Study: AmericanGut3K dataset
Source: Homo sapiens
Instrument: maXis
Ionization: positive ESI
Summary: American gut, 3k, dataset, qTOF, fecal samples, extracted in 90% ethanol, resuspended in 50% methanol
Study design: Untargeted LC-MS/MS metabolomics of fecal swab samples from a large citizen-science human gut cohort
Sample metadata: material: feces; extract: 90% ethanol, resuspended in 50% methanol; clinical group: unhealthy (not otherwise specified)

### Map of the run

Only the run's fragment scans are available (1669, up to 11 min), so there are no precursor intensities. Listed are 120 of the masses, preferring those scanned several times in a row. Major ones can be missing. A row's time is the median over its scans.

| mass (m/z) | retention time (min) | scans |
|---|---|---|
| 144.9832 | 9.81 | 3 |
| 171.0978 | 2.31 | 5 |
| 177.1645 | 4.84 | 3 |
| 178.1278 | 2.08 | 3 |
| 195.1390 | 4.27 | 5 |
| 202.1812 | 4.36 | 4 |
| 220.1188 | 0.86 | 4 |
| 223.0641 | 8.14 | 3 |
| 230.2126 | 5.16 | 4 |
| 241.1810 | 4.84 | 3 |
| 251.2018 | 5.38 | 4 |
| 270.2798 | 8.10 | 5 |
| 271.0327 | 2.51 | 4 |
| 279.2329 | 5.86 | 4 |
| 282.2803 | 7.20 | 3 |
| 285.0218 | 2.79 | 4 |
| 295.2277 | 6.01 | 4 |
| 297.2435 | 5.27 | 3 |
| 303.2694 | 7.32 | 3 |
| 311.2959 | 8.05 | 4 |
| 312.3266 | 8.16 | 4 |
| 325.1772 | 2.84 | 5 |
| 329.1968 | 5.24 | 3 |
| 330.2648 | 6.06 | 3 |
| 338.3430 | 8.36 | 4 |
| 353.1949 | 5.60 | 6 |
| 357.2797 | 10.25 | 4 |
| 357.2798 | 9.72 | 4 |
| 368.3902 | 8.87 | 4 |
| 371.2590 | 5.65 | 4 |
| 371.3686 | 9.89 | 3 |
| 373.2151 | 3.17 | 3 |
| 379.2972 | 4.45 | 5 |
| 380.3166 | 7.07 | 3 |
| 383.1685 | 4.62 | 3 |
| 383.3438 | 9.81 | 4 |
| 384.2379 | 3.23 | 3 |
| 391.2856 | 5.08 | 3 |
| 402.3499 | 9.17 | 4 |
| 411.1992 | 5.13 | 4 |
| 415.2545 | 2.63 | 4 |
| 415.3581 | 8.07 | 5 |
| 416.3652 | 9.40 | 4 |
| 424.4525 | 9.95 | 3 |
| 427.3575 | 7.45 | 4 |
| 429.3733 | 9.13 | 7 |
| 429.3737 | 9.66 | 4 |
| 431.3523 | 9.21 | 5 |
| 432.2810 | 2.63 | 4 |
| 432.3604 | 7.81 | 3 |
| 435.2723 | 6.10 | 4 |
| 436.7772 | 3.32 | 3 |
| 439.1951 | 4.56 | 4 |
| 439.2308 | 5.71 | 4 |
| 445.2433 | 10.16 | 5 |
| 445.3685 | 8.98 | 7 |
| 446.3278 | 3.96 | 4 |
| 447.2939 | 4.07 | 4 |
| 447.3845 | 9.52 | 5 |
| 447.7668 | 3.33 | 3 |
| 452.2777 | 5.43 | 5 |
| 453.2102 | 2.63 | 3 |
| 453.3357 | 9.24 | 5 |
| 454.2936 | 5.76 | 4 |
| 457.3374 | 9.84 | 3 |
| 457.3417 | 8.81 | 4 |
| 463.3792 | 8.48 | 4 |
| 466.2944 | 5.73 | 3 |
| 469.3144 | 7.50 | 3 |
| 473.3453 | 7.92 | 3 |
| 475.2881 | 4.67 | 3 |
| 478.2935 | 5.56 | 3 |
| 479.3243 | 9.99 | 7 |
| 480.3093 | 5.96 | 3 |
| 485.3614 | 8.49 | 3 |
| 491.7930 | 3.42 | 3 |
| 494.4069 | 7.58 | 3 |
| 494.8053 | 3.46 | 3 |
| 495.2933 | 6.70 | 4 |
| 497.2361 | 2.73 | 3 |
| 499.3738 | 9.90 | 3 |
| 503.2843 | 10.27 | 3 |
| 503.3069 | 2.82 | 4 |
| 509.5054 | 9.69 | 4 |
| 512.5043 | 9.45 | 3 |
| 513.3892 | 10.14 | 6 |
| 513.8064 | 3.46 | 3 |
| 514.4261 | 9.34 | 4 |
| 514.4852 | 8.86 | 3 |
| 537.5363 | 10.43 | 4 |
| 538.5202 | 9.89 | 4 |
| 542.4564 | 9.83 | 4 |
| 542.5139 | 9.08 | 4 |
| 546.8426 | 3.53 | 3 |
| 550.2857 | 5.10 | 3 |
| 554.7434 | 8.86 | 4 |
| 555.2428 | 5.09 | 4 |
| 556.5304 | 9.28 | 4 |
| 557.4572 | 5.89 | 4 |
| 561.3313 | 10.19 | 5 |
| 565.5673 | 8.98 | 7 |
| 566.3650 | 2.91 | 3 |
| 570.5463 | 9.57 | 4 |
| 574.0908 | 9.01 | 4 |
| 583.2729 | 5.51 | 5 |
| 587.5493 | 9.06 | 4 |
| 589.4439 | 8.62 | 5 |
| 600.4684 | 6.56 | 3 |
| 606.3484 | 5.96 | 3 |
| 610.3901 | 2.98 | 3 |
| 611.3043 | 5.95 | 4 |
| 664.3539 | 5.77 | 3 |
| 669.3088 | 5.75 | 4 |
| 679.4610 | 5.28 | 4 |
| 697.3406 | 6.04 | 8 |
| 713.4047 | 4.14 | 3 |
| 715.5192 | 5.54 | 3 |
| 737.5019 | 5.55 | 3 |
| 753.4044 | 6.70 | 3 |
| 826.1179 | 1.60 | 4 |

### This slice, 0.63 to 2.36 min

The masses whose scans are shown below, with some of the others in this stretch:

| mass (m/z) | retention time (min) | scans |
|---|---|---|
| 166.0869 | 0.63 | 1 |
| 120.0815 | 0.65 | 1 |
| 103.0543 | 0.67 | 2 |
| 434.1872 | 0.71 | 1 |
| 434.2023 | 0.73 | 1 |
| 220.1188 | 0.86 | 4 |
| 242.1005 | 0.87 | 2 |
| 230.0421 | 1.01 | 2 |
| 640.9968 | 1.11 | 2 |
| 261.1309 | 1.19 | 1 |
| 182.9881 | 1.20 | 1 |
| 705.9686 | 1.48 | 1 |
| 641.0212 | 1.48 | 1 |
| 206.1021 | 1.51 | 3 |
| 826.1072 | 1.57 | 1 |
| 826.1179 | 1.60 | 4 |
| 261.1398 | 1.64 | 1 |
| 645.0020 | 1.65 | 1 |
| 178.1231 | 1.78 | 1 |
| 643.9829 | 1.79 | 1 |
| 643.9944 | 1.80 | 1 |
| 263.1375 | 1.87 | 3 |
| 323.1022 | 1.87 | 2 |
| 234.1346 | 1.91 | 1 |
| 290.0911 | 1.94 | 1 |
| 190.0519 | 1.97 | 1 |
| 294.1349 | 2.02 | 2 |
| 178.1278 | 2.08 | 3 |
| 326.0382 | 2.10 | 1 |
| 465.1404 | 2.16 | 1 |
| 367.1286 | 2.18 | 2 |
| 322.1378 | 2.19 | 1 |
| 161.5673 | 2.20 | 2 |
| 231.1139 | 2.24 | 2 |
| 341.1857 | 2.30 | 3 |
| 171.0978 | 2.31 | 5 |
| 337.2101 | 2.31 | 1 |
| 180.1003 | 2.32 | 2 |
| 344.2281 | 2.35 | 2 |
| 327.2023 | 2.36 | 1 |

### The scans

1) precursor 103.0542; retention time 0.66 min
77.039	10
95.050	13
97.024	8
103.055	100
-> Tentative composition C8H7+.

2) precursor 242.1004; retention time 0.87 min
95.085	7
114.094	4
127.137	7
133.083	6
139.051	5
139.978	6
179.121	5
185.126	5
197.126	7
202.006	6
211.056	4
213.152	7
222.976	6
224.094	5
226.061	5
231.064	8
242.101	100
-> Composition C9H17NNaO5+; not identified further. This scan alone may not settle the call.

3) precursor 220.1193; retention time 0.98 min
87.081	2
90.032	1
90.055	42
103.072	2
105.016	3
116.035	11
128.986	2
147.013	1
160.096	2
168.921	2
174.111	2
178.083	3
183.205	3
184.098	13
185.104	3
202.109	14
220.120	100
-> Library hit: pantothenic acid; C9H17NO5; [M+H]+; CC(C)(CO)C(O)C(=O)NCCC(=O)O.
Assigned peaks: 87.081 = C5H11O+ (C4H7NO4 lost) | 90.055 = C3H8NO2+ (C6H10O3 lost) | 116.035 = C4H6NO3+ from *C(=O)NCCC(=O)O | 160.096 = C7H14NO3+ from *CNC(=O)C(O)C(C)(C)CO | 184.098 = C9H14NO3+ (2 H2O lost) | 202.109 = C9H16NO4+ (H2O lost) | 220.120 = C9H18NO5+ precursor

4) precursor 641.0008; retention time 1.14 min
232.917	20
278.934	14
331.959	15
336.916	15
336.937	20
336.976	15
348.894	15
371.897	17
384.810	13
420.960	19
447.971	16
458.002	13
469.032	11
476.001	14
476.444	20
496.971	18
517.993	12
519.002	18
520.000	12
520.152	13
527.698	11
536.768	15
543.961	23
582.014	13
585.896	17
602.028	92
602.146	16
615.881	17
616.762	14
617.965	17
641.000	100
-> Likely inorganic or metal-containing ion.

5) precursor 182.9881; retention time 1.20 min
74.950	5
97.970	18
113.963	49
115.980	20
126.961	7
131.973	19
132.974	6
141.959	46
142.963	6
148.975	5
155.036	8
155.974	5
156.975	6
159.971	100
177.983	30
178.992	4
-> Likely inorganic or metal-containing ion.

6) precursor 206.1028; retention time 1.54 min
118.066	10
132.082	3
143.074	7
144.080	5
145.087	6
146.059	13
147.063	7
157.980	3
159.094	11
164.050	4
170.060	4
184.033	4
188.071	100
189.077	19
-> Tentative composition C8H16NO5+. Another ion of the same compound would help confirm this. Much of the strong signal is not assigned to this ion.

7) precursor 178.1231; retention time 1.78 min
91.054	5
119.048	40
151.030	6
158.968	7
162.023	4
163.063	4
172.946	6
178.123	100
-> Composition C11H16NO+; not identified further.

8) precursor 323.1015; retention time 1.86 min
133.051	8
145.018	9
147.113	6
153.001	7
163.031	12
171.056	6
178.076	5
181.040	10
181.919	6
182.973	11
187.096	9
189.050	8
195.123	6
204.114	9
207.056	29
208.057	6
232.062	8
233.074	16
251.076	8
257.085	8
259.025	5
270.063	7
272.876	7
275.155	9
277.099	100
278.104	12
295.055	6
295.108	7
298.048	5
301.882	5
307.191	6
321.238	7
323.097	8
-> Likely metal adduct ion.

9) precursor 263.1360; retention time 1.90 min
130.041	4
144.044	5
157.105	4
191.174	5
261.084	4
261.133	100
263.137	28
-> Tentative composition C12H20N2NaO3+. Another ion of the same compound would help confirm this.

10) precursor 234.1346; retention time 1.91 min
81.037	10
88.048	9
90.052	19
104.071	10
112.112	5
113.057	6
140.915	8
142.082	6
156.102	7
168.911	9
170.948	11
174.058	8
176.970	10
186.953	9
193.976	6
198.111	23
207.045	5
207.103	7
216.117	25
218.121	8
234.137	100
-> Small ions: 156.102 C8H14NO2+, 112.112 C7H14N+, 104.071 C4H10NO2+. Formula: undetermined. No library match.

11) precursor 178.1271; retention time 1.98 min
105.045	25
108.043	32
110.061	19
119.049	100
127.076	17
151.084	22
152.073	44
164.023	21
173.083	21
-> Formula: undetermined. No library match.

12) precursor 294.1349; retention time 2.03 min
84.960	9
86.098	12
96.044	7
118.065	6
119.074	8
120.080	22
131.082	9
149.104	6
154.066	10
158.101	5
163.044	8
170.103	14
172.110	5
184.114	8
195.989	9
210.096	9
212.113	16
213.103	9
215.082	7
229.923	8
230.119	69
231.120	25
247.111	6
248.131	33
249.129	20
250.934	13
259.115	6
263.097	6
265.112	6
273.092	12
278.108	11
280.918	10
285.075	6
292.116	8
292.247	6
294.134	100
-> Composition C15H20NO5+; not identified further.

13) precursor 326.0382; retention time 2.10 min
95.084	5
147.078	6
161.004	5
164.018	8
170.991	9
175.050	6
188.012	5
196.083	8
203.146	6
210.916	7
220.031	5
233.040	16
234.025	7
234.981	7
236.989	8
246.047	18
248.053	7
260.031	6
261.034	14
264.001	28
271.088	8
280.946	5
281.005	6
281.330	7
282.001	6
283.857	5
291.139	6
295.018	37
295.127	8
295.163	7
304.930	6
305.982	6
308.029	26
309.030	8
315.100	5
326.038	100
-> [M+H]+ of C11H11N5O3S2, probably Urothion, CSc1c(C(O)CO)sc2nc3nc(N)[nH]c(=O)c3nc12.

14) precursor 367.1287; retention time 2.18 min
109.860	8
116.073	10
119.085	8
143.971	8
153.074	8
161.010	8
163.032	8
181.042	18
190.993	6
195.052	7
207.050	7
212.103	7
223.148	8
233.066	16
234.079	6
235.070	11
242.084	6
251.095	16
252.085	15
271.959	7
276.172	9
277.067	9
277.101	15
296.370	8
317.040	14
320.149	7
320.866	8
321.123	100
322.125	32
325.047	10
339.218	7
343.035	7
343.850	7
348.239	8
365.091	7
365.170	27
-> Tentative composition C20H19N2O5+. This scan alone may not settle the call.

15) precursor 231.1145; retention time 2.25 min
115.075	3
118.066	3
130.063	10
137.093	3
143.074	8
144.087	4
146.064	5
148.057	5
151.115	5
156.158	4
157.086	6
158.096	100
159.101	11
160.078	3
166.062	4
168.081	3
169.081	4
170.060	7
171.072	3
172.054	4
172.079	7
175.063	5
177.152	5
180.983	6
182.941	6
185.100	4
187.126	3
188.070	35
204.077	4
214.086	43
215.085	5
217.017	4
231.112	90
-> Tentatively Tetrahydroharman-3-carboxylic acid, CC1NC(C(=O)O)Cc2c1[nH]c1ccccc21 (C13H14N2O2, [M+H]+). This scan alone may not settle the call.
Assigned peaks: 158.096 = C11H12N+ (C2H3NO2 lost) | 170.060 = C11H8NO+ (C2H7NO lost) | 188.070 = C11H10NO2+ (C2H5N lost) | 214.086 = C13H12NO2+ (NH3 lost) | 231.112 = C13H15N2O2+ precursor
Candidates for C13H14N2O2 [M+H]+, with the chance of each: Tetrahydroharman-3-carboxylic acid, CC1NC(C(=O)O)Cc2c1[nH]c1ccccc21 (0.68) | not listed (0.32)

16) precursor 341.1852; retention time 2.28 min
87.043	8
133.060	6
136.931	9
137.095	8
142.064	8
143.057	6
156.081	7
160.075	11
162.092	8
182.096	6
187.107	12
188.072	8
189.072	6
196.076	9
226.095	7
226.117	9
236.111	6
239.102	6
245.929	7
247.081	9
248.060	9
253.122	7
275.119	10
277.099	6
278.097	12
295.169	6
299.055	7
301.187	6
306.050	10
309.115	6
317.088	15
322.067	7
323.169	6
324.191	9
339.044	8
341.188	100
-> Tentative composition C20H25N2O3+. This scan alone may not settle the call.

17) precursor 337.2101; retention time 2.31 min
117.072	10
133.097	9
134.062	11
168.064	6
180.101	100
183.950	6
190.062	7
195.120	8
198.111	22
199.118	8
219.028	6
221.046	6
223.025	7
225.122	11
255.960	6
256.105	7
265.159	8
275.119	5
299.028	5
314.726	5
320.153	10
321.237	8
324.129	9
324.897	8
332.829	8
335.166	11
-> Composition C16H30N2NaO4+; not identified further. This scan alone may not settle the call.

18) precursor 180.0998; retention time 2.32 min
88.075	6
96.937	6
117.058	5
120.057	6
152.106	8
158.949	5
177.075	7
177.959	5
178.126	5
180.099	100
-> Tentative composition C8H15NNaO2+. This scan alone may not settle the call.

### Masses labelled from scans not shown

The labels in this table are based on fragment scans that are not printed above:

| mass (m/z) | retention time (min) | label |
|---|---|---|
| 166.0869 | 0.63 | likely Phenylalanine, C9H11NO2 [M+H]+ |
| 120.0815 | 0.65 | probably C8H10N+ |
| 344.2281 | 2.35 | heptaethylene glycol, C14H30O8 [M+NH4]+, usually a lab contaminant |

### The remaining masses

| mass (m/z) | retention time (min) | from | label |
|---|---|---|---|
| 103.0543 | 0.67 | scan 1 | tentatively C8H7+ |
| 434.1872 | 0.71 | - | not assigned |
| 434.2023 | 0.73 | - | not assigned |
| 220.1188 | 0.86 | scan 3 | putatively pantothenic acid, C9H17NO5 [M+H]+ |
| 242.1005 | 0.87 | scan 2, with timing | probably [M+Na]+ of the molecule that gives 220.1188 (putatively pantothenic acid) |
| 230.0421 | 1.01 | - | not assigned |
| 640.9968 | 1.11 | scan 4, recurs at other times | probably an inorganic or metal-containing ion (perhaps background, or a peak's tail) |
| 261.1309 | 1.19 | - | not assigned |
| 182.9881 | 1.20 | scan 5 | probably an inorganic or metal-containing ion |
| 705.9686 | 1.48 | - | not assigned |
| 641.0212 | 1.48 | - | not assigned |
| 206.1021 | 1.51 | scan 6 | tentatively C8H16NO5+ (the spectrum may be mixed) |
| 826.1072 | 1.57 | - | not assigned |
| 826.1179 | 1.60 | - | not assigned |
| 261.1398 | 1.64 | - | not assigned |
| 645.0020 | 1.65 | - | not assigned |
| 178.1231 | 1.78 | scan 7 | probably C11H16NO+ |
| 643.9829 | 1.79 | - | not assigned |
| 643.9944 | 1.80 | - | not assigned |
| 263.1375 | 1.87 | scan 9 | tentatively C12H20N2NaO3+ |
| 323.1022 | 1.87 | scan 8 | probably a metal adduct ion |
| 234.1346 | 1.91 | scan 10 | not assigned |
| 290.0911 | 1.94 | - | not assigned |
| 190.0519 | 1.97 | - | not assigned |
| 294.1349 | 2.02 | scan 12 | probably C15H20NO5+ |
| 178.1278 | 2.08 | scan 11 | not assigned |
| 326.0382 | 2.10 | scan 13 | likely Urothion, C11H11N5O3S2 [M+H]+ |
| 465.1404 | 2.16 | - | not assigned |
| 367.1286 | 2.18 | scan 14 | tentatively C20H19N2O5+ |
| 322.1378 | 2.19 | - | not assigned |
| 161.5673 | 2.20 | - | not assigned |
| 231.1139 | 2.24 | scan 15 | tentatively Tetrahydroharman-3-carboxylic acid, C13H14N2O2 [M+H]+ |
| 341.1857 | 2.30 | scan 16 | tentatively C20H25N2O3+ |
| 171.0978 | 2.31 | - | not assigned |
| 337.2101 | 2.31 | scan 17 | probably C16H30N2NaO4+ |
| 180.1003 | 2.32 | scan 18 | tentatively C8H15NNaO2+ |
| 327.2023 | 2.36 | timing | probably [M+H]+ of the molecule that gives 344.2281 (heptaethylene glycol), usually a lab contaminant |

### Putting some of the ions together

- At 0.86 min, 2 masses probably come from one molecule, putatively pantothenic acid (C9H17NO5): 220.1188 [M+H]+ and 242.1005 [M+Na]+.
- At 2.35 min, 2 masses probably come from one molecule, heptaethylene glycol (C14H30O8), usually a lab contaminant: 344.2281 [M+NH4]+ and 327.2023 [M+H]+.